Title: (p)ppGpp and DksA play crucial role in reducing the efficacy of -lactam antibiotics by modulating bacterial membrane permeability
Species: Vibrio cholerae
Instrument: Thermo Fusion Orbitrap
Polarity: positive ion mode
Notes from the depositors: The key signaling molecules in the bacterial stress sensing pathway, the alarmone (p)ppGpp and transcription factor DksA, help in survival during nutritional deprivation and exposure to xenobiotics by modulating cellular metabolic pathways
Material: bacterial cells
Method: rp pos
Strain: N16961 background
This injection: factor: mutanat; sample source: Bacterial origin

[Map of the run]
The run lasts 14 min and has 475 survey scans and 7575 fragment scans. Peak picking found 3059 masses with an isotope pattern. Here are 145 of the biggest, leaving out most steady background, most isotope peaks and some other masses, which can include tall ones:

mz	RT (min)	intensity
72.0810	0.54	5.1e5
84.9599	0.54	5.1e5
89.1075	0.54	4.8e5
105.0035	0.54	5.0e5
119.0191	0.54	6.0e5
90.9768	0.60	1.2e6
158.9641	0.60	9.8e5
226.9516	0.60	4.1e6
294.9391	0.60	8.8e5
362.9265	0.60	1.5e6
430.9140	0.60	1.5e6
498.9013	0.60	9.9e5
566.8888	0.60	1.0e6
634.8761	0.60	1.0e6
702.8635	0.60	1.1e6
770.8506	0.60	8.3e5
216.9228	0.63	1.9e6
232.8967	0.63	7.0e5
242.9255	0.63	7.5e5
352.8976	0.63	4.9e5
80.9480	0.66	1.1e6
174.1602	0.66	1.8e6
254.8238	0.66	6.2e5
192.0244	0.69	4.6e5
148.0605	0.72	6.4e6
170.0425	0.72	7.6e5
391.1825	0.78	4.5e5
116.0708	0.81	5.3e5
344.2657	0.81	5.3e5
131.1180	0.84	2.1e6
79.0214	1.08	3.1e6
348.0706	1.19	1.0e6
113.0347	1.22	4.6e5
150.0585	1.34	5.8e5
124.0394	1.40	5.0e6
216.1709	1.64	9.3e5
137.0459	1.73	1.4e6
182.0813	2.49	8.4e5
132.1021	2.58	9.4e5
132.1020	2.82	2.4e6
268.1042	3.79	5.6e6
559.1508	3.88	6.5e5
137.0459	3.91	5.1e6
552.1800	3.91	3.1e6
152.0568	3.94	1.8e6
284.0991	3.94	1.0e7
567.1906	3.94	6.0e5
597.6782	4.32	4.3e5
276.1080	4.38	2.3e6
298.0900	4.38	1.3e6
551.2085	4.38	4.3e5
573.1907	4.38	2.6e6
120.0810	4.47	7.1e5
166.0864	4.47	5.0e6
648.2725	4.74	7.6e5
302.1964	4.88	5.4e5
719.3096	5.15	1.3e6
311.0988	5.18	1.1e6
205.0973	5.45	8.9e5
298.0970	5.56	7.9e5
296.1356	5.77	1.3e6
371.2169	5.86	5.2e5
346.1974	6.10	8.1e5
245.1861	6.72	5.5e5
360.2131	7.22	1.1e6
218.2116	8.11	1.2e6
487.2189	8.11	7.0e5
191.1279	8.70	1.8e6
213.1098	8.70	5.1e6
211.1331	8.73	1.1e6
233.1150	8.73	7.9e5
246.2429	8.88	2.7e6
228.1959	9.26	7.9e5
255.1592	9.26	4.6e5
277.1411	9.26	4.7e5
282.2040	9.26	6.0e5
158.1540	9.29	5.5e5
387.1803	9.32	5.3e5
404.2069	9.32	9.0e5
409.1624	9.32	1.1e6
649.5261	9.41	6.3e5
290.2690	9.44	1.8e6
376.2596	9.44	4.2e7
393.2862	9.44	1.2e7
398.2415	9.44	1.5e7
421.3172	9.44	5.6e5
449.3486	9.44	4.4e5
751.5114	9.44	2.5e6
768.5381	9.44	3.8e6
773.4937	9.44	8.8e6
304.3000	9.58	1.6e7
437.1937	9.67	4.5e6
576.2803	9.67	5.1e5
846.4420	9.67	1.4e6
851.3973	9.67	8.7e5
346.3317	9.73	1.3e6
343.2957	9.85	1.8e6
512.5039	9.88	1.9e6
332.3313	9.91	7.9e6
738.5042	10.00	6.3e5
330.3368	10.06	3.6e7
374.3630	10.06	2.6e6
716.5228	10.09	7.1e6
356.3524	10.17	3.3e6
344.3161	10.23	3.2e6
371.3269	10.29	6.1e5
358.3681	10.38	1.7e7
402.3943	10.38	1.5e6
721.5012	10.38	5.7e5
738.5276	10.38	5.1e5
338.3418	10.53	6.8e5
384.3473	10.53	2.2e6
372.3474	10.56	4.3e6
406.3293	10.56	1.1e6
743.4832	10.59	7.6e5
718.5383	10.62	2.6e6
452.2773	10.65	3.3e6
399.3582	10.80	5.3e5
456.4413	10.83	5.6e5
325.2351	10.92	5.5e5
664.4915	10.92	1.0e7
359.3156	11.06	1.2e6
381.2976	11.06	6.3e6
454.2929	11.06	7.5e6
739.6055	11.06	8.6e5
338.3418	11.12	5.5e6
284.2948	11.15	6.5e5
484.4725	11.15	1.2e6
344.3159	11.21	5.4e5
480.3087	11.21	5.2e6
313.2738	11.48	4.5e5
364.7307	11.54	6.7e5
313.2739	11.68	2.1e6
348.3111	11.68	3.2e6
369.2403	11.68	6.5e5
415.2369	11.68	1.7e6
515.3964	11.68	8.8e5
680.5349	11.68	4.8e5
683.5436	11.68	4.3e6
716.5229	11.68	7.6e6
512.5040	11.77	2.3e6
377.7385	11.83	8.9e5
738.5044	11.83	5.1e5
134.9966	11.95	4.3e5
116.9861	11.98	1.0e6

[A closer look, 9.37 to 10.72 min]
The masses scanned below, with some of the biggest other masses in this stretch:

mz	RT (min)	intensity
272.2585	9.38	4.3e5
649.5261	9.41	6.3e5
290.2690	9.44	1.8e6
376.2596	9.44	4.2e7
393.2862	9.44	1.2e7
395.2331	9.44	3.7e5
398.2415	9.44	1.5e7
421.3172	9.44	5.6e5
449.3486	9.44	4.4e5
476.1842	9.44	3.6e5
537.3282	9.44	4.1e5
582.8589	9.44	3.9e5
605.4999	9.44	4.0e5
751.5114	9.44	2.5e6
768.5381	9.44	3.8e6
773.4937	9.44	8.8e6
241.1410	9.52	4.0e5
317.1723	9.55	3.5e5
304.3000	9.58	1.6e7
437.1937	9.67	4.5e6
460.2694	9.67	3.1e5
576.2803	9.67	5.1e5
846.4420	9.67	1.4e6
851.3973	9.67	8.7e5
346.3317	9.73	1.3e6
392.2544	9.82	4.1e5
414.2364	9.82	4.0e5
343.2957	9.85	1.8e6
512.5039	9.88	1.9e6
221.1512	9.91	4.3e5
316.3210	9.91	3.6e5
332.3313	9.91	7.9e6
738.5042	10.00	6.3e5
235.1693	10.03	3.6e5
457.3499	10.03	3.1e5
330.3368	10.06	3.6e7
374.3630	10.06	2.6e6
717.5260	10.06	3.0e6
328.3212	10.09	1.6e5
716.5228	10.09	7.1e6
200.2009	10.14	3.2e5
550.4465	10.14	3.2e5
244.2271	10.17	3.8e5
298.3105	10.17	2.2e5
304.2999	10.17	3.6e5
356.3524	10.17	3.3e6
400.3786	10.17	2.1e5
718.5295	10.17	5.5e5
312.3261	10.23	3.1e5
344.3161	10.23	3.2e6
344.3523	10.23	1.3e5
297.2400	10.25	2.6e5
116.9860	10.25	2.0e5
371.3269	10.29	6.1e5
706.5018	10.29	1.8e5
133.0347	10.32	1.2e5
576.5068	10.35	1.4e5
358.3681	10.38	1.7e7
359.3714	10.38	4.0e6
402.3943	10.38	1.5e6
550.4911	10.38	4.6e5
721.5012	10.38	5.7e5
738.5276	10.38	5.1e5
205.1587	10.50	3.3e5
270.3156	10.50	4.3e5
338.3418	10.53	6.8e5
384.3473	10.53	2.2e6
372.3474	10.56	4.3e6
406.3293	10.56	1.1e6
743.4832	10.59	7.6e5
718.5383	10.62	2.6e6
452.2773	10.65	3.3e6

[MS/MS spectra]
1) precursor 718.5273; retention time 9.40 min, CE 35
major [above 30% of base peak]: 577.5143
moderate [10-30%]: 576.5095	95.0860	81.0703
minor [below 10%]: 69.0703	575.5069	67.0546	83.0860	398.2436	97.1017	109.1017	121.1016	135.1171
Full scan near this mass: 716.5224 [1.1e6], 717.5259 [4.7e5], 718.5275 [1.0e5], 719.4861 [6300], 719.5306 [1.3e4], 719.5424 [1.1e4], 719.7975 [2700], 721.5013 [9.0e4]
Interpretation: Small ions: 121.1016 C9H13+, 109.1017 C8H13+, 97.1017 C7H13+, 95.0860 C7H11+, 83.0860 C6H11+, 81.0703 C6H9+, 69.0703 C5H9+, 67.0546 C5H7+. Ranked ion formulas (unconfirmed): C34H78N3O8P2+, score 0.30.

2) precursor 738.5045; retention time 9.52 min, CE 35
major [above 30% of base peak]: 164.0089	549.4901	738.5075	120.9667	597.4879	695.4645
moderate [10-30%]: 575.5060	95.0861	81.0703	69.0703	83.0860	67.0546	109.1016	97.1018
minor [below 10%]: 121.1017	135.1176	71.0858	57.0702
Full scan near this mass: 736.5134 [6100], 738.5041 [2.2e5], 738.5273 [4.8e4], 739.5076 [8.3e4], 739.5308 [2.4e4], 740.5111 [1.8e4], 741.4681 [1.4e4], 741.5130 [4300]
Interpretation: C39H74NNaO8P+; most likely C39H74NO8P as [M+Na]+. No structure assigned. (p = 0.93). Class: Glycerophospholipids.
Fragment ions: 57.0702 C4H9+; 67.0546 C5H7+; 69.0703 C5H9+; 71.0858 C5H11+; 81.0703 C6H9+; 83.0860 C6H11+; 95.0861 C7H11+; 97.1018 C7H13+; 109.1016 C8H13+; 121.1017 C9H13+; 135.1176 C10H15+; 164.0089 C2H8NNaO4P+; 549.4901 C35H65O4+; 575.5060 C37H67O4+; 597.4879 C37H66NaO4+; 695.4645 C37H69NaO8P+ (loss of C2H5N); 738.5075 precursor

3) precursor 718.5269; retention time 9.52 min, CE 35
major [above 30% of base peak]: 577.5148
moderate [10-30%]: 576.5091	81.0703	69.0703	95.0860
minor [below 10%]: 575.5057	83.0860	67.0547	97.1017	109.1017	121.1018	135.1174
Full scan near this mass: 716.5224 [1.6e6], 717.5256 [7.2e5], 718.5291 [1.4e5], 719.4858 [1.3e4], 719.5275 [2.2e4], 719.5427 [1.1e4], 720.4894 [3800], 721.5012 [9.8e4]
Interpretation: Ranked ion formulas (unconfirmed): C34H78N3O8P2+, score 0.86. If C34H78N3O8P2+: fragments: 135.1174 C10H15+, 121.1018 C9H13+, 109.1017 C8H13+, 97.1017 C7H13+, 95.0860 C7H11+, 83.0860 C6H11+, 81.0703 C6H9+, 69.0703 C5H9+, 67.0547 C5H7+.

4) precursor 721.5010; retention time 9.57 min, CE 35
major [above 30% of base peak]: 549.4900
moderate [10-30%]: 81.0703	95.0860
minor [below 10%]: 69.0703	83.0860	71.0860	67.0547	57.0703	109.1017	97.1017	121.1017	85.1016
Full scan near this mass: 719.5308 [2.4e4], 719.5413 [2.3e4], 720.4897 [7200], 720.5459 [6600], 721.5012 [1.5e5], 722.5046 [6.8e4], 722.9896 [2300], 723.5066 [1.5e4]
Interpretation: C38H74O10P+; most likely C38H73O10P as [M+H]+. No structure assigned. (p = 0.97).
Fragment ions: 57.0703 C4H9+; 67.0547 C5H7+; 69.0703 C5H9+; 71.0860 C5H11+; 81.0703 C6H9+; 83.0860 C6H11+; 85.1016 C6H13+; 95.0860 C7H11+; 97.1017 C7H13+; 109.1017 C8H13+; 121.1017 C9H13+; 549.4900 C35H65O4+

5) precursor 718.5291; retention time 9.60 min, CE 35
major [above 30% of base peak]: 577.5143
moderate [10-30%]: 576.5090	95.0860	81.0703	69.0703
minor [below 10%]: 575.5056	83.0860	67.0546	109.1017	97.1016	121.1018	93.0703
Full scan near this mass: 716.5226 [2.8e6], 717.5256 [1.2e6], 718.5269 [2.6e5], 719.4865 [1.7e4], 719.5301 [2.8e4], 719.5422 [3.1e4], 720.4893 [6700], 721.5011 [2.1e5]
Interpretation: Small ions: 121.1018 C9H13+, 109.1017 C8H13+, 97.1016 C7H13+, 95.0860 C7H11+, 83.0860 C6H11+, 81.0703 C6H9+, 69.0703 C5H9+, 67.0546 C5H7+.

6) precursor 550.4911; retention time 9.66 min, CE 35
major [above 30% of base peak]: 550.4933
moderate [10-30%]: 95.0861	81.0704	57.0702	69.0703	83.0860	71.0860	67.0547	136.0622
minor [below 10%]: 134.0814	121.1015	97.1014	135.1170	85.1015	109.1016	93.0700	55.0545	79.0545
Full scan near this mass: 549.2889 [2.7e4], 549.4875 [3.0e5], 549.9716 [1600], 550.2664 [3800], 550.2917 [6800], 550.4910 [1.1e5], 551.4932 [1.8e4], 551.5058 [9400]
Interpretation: Best ion formula, uncertain: C35H65O4+.

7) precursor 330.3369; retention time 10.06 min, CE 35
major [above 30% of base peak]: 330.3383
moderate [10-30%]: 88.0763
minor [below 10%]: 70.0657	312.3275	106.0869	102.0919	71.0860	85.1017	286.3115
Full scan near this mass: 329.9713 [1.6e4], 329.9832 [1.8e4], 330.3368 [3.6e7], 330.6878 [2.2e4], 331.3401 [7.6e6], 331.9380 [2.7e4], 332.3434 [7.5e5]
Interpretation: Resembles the [M+H]+ spectrum of 2,2'-(Tetradecylimino)diethanol (CCCCCCCCCCCCCCN(CCO)CCO, m/z 302.3054); the precursor differs by +C2H4. Likely C20H43NO2, observed as [M+H]+. Most simply C2H4 more (chain two carbons longer, or two methyls), position undetermined. The scaffold is a hypothesis.
Fragment ions: 70.0657 C4H8N+; 71.0860 C5H11+; 85.1017 C6H13+; 88.0763 C4H10NO+; 102.0919 C5H12NO+; 106.0869 C4H12NO2+; 286.3115 C18H40NO+ (loss of C2H4O); 312.3275 C20H42NO+ (loss of H2O); 330.3383 precursor

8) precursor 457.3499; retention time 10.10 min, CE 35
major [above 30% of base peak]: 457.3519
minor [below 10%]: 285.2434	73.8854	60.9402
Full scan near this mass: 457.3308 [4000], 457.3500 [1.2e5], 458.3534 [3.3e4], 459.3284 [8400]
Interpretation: C24H50NaO6+; most likely C24H50O6 as [M+Na]+. No structure assigned. (p = 0.92). Class: Organooxygen compounds. This ion alone may not settle the call.
Fragment ions: 285.2434 C17H33O3+; 457.3519 precursor

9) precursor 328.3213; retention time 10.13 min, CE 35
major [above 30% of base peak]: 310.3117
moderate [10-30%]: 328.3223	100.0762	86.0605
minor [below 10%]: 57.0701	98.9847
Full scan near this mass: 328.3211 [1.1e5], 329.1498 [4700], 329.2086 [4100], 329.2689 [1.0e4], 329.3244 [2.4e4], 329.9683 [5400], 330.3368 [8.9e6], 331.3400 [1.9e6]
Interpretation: C20H42NO2+; most likely C20H41NO2 as [M+H]+. No structure assigned. (p = 0.86).
Fragment ions: 57.0701 C4H9+; 86.0605 C4H8NO+; 100.0762 C5H10NO+; 310.3117 C20H40NO+ (loss of H2O); 328.3223 precursor

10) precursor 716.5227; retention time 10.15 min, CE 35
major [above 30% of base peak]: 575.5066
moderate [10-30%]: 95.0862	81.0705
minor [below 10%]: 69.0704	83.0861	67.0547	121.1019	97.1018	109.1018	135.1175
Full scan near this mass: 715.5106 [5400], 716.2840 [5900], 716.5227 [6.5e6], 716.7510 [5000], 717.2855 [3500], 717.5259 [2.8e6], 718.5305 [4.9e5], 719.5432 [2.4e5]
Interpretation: This mass peaks at the same time as that of scan 2, and the two masses fit one molecule, C39H74NO8P, as [M+Na]+ there and [M+H]+ here. PE 34:2, C39H74NO8P, [M+H]+; phosphatidylethanolamine by its class-specific fragments.
Fragment ions: 67.0547 C5H7+; 69.0704 C5H9+; 81.0705 C6H9+; 83.0861 C6H11+; 95.0862 C7H11+; 97.1018 C7H13+; 109.1018 C8H13+; 121.1019 C9H13+; 135.1175 C10H15+; 575.5066 C37H67O4+

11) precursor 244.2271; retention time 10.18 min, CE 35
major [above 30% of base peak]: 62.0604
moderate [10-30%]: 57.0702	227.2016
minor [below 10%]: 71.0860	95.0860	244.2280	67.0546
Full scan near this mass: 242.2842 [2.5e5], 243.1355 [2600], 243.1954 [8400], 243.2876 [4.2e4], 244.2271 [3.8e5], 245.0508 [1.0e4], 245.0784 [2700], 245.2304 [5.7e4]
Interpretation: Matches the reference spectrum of N-lauroylethanolamine. Formula C14H29NO2, ion [M+H]+, structure CCCCCCCCCCCC(=O)NCCO. In shorthand, NAE 12:0. Chain isomers are possible. Compound class: Organic nitrogen compounds / Organonitrogen compounds.
Fragment ions: 57.0702 C4H9+; 62.0604 C2H8NO+; 67.0546 C5H7+; 71.0860 C5H11+; 95.0860 C7H11+; 227.2016 C14H27O2+ (loss of NH3); 244.2280 precursor

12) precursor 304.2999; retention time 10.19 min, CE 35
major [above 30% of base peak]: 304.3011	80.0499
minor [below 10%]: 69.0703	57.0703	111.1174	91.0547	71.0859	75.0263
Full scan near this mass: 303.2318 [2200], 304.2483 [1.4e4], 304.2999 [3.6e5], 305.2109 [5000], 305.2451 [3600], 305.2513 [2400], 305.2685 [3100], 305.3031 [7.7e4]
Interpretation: Composition C21H38N+; not identified further. (p = 1.00). Class: Pyridines and derivatives.
Fragment ions: 57.0703 C4H9+; 69.0703 C5H9+; 71.0859 C5H11+; 80.0499 C5H6N+; 91.0547 C7H7+; 111.1174 C8H15+; 304.3011 precursor

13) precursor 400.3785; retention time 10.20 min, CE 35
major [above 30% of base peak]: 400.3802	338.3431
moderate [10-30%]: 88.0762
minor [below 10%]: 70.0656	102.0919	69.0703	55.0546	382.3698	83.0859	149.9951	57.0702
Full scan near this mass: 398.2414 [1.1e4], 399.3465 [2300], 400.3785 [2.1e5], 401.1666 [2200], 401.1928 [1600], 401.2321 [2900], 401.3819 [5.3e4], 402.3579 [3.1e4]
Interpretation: C24H50NO3+; most likely C24H49NO3 as [M+H]+. No structure assigned. (p = 0.73).
Structure candidates, most likely first: CCCCCCCCC=CCCCCCCCCN(CCO)CCOCCO as [M+H]+, p=34%; tris(2-hydroxyethyl)-[(Z)-octadec-9-enyl]azanium, CCCCCCCCC=CCCCCCCCC[N+](CCO)(CCO)CCO as [M]+, p=4%; not listed, p=62%
Fragment ions: 55.0546 C4H7+; 57.0702 C4H9+; 69.0703 C5H9+; 70.0656 C4H8N+; 83.0859 C6H11+; 88.0762 C4H10NO+; 102.0919 C5H12NO+; 338.3431 C22H44NO+ (loss of C2H6O2); 382.3698 C24H48NO2+ (loss of H2O); 400.3802 precursor

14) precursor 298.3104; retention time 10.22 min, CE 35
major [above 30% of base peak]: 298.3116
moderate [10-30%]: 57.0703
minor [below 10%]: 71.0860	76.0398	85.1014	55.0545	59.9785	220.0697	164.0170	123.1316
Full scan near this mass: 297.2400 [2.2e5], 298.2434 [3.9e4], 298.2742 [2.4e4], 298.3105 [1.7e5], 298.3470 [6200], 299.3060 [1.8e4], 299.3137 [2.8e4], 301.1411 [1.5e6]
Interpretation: Composition C19H40NO+; not identified further. (p = 0.97).
Fragment ions: 55.0545 C4H7+; 57.0703 C4H9+; 71.0860 C5H11+; 85.1014 C6H13+; 298.3116 precursor

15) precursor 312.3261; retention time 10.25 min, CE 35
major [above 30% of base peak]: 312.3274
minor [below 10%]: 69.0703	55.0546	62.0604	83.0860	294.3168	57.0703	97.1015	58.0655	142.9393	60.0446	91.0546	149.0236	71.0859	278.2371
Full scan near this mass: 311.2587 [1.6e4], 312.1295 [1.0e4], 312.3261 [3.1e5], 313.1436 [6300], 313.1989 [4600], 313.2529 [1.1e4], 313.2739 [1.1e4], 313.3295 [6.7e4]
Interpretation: Composition C20H42NO+; not identified further. (p = 1.00). Class: Organonitrogen compounds.
Fragment ions: 55.0546 C4H7+; 57.0703 C4H9+; 58.0655 C3H8N+; 60.0446 C2H6NO+; 62.0604 C2H8NO+; 69.0703 C5H9+; 71.0859 C5H11+; 83.0860 C6H11+; 97.1015 C7H13+; 294.3168 C20H40N+ (loss of H2O); 312.3274 precursor

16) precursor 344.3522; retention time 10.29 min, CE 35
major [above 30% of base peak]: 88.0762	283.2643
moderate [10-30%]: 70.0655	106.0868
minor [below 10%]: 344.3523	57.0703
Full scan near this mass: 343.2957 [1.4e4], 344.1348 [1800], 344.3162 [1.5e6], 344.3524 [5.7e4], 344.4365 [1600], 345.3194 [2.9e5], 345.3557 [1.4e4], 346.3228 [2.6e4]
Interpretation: Composition C21H46NO2+; not identified further. (p = 1.00).
Fragment ions: 57.0703 C4H9+; 344.3523 precursor

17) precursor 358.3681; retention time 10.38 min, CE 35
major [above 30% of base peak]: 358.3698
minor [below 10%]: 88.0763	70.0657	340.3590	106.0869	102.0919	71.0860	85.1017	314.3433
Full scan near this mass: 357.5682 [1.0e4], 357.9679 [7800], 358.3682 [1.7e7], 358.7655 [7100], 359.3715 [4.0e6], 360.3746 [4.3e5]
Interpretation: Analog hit: Lauryldiethanolamine | CCCCCCCCCCCCN(CCO)CCO | [M+H]+ | delta +84.0939 | +C6H12. Likely C22H47NO2, observed as [M+H]+. Suggests C6H12 more (longer chain). The formula is firmer than the structure.
Fragment ions: 70.0657 C4H8N+; 71.0860 C5H11+; 85.1017 C6H13+; 88.0763 C4H10NO+; 102.0919 C5H12NO+; 106.0869 C4H12NO2+; 314.3433 C20H44NO+ (loss of C2H4O); 340.3590 C22H46NO+ (loss of H2O); 358.3698 precursor

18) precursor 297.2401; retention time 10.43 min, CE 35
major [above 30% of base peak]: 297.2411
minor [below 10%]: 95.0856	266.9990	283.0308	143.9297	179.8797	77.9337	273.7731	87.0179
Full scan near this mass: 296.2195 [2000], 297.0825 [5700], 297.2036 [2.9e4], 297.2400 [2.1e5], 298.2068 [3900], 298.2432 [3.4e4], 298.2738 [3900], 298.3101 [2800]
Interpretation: Composition C16H34NaO3+; not identified further. This ion alone may not settle the call.

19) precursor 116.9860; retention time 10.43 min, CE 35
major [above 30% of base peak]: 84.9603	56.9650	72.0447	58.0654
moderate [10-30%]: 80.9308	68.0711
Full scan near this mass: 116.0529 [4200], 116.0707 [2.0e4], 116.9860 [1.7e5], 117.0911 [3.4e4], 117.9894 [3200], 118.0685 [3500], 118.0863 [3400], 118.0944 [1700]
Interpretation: Reads as inorganic or metal-containing ion. (p = 0.80)

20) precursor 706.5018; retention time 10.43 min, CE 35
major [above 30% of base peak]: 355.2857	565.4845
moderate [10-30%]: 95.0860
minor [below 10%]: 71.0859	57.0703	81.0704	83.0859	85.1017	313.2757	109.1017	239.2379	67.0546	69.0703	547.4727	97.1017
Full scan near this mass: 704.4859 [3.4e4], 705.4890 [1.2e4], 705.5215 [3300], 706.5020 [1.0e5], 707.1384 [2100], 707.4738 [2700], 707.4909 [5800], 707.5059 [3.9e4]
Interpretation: Best ion formula, uncertain: C37H73NO9P+. (p = 0.74). Class: Glycerophospholipids.
Fragment ions: 57.0703 C4H9+; 67.0546 C5H7+; 69.0703 C5H9+; 71.0859 C5H11+; 81.0704 C6H9+; 83.0859 C6H11+; 85.1017 C6H13+; 95.0860 C7H11+; 97.1017 C7H13+; 109.1017 C8H13+; 239.2379 C16H31O+; 313.2757 C19H37O3+; 355.2857 C21H39O4+; 565.4845 C35H65O5+

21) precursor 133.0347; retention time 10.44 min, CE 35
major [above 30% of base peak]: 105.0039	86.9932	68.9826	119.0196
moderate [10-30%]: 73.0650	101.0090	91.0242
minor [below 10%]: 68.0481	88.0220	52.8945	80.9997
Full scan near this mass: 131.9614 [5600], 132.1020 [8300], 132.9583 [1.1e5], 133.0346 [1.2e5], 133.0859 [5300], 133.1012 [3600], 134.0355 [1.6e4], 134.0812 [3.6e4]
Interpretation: Likely magnesium adduct ion: MgC3H9O4+. (p = 0.97) The spectrum may be mixed.

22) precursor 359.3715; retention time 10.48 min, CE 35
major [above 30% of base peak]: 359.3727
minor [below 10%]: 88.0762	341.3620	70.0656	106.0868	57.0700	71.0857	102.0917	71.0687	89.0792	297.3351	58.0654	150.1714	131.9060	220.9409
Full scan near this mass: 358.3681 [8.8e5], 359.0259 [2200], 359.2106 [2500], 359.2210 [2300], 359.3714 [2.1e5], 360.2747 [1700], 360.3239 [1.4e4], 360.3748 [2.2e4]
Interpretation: Composition C22H48NO2+; not identified further. What was isolated is the M+1 isotope of that ion. (p = 0.98)

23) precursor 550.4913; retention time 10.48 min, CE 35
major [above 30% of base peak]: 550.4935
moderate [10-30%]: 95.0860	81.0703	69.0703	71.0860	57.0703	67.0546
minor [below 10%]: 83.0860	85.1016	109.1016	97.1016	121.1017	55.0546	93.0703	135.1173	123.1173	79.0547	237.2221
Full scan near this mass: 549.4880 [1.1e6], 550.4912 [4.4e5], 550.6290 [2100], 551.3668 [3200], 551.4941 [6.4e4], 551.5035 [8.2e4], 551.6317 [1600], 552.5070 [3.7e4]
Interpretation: Best ion formula, uncertain: C35H65O4+.

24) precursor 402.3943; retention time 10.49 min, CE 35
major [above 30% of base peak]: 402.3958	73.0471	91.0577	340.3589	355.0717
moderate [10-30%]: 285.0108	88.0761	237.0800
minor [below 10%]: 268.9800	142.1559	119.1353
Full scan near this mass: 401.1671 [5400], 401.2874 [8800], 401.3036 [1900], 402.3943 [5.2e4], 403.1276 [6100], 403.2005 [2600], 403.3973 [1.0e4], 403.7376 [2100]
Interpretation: Reads as siloxane background ion. (p = 0.95)

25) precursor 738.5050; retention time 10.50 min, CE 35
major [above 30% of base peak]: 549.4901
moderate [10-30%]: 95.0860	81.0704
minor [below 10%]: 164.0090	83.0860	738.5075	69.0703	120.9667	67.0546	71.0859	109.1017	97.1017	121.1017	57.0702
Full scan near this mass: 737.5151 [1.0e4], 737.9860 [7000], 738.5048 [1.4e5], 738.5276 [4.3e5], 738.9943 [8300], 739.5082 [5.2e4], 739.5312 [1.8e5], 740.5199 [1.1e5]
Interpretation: This mass peaks at the same time as that of scan 10, and together they fit one molecule, C39H74NO8P, as [M+H]+ there and [M+Na]+ here. That would make the ion C39H74NNaO8P+.
Fragment ions: 57.0702 C4H9+; 67.0546 C5H7+; 69.0703 C5H9+; 71.0859 C5H11+; 81.0704 C6H9+; 83.0860 C6H11+; 95.0860 C7H11+; 97.1017 C7H13+; 109.1017 C8H13+; 121.1017 C9H13+; 164.0090 C2H8NNaO4P+; 549.4901 C35H65O4+; 738.5075 precursor

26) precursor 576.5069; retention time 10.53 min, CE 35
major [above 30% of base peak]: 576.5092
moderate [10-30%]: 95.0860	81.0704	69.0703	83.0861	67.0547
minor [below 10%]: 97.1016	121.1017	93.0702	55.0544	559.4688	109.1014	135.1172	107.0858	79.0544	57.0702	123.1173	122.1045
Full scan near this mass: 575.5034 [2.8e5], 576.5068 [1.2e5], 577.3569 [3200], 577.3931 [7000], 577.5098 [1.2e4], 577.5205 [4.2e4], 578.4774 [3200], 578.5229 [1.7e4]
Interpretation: Small ions: 135.1172 C10H15+, 123.1173 C9H15+, 121.1017 C9H13+, 109.1014 C8H13+, 107.0858 C8H11+, 97.1016 C7H13+, 95.0860 C7H11+, 93.0702 C7H9+, 83.0861 C6H11+, 81.0704 C6H9+, 79.0544 C6H7+, 69.0703 C5H9+, 67.0547 C5H7+, 57.0702 C4H9+, 55.0544 C4H7+.

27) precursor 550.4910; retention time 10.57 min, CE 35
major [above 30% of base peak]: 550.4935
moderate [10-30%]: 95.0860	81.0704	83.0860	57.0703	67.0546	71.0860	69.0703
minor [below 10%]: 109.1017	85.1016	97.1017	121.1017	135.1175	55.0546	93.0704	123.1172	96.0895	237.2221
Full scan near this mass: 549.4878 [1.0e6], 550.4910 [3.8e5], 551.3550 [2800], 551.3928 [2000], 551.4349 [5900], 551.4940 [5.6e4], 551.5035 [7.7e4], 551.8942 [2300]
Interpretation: Best ion formula, uncertain: C35H65O4+.

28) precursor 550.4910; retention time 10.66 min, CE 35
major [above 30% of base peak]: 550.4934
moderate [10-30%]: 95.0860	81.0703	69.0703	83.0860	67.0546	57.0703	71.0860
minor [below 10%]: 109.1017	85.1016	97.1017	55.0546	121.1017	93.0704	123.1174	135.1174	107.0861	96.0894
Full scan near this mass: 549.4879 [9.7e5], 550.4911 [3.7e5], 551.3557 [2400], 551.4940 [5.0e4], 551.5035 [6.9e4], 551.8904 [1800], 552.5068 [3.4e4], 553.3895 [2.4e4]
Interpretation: Best ion formula, uncertain: C35H65O4+.

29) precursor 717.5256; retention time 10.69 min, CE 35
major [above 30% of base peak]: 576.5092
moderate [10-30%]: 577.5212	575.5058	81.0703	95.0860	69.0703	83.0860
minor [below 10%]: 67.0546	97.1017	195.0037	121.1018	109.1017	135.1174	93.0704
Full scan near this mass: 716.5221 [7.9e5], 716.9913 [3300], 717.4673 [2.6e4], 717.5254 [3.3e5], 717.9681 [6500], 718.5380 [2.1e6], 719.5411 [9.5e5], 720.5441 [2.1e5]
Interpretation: Composition C39H75NO8P+; not identified further. What was isolated is the M+1 isotope of that ion.

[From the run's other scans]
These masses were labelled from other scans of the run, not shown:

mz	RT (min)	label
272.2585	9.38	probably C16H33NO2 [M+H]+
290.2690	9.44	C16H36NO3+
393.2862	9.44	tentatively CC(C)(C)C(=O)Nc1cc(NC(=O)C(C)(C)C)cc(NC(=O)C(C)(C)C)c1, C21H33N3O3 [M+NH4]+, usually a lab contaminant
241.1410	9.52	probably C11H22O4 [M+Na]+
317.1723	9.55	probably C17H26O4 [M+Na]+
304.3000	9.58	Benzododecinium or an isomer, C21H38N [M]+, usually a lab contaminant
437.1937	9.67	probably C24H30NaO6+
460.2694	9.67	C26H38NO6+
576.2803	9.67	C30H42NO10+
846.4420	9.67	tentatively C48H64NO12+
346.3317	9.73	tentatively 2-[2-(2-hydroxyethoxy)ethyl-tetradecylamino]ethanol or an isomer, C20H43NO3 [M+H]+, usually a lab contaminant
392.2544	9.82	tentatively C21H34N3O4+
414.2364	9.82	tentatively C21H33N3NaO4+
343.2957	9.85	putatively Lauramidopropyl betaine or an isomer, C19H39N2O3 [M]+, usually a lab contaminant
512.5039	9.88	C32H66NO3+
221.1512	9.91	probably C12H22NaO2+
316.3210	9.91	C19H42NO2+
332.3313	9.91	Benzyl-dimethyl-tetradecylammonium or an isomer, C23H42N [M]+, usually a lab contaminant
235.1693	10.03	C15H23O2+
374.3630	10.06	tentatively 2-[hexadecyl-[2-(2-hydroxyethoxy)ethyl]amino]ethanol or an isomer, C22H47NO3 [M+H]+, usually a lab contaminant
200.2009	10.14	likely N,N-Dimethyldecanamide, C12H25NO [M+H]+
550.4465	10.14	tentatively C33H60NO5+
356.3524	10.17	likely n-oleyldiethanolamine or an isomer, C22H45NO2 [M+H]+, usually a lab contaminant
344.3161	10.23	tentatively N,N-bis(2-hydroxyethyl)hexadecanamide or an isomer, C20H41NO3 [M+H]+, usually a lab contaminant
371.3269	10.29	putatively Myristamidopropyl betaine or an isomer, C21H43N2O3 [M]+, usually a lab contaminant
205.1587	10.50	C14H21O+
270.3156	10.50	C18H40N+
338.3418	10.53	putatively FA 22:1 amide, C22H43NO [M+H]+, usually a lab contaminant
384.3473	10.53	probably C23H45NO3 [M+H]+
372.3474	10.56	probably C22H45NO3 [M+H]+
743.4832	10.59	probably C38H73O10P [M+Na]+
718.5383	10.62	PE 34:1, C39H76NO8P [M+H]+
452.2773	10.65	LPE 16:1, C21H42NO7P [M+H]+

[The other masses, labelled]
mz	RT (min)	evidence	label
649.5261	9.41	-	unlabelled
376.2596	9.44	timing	probably [M+H]+ of the molecule that gives 393.2862 (C21H33N3O3), usually a lab contaminant
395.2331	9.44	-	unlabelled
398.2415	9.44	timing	probably [M+Na]+ of the molecule that gives 393.2862 (C21H33N3O3), usually a lab contaminant
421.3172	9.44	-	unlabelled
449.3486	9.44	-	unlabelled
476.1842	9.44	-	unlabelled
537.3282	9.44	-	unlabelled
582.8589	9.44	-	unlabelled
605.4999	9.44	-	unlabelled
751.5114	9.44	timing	probably [2M+H]+ of the molecule that gives 393.2862 (C21H33N3O3), usually a lab contaminant
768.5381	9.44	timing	probably [2M+NH4]+ of the molecule that gives 393.2862 (C21H33N3O3), usually a lab contaminant
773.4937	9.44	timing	probably [2M+Na]+ of the molecule that gives 393.2862 (C21H33N3O3), usually a lab contaminant
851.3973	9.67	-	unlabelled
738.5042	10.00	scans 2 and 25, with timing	probably [M+Na]+ of the molecule that gives 716.5228 (PE 34:2)
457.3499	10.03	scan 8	probably C24H50O6 [M+Na]+, in a PEG-type series, so probably a contaminant
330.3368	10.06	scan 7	probably C20H43NO2 [M+H]+
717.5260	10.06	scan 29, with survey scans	probably an isotope peak of 716.5228
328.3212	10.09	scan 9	probably C20H41NO2 [M+H]+
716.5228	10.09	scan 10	PE 34:2, C39H74NO8P [M+H]+
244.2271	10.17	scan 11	putatively N-lauroylethanolamine or an isomer, C14H29NO2 [M+H]+
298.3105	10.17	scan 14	C19H40NO+
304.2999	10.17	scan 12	C21H38N+
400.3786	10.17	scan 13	probably C24H49NO3 [M+H]+
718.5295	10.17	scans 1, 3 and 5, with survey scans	probably an isotope peak of 716.5228
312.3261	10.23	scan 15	C20H42NO+
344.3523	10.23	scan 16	C21H46NO2+
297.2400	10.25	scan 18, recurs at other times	probably C16H34NaO3+ (perhaps background, or a peak's tail)
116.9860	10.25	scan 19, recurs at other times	probably an inorganic or metal-containing ion (perhaps background, or a peak's tail)
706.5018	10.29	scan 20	tentatively C37H73NO9P+
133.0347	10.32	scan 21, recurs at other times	probably a magnesium adduct ion (perhaps background, or a peak's tail)
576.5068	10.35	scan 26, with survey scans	probably an isotope peak of 575.5033
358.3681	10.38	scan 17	probably C22H47NO2 [M+H]+
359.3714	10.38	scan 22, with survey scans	probably an isotope peak of 358.3681
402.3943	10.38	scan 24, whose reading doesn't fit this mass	unlabelled
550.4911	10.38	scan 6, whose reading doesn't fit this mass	unlabelled
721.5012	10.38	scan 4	probably C38H73O10P [M+H]+
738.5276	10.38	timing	probably [M+NH4]+ of the molecule that gives 721.5012 (C38H73O10P)
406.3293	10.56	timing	probably [M+Na]+ of the molecule that gives 384.3473 (C23H45NO3)

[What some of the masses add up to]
- At 9.44 min, 6 masses probably come from one molecule, tentatively CC(C)(C)C(=O)Nc1cc(NC(=O)C(C)(C)C)cc(NC(=O)C(C)(C)C)c1 (C21H33N3O3), usually a lab contaminant: 393.2862 [M+NH4]+, 376.2596 [M+H]+, 398.2415 [M+Na]+, 751.5114 [2M+H]+, 773.4937 [2M+Na]+ and 768.5381 [2M+NH4]+.
- At 10.09 min, 2 masses probably come from one molecule, PE 34:2 (C39H74NO8P): 716.5228 [M+H]+ and 738.5042 [M+Na]+.
- At 10.38 min, 2 masses probably come from one molecule, C38H73O10P: 721.5012 [M+H]+ and 738.5276 [M+NH4]+.
- At 10.53 min, 2 masses probably come from one molecule, C23H45NO3: 384.3473 [M+H]+ and 406.3293 [M+Na]+.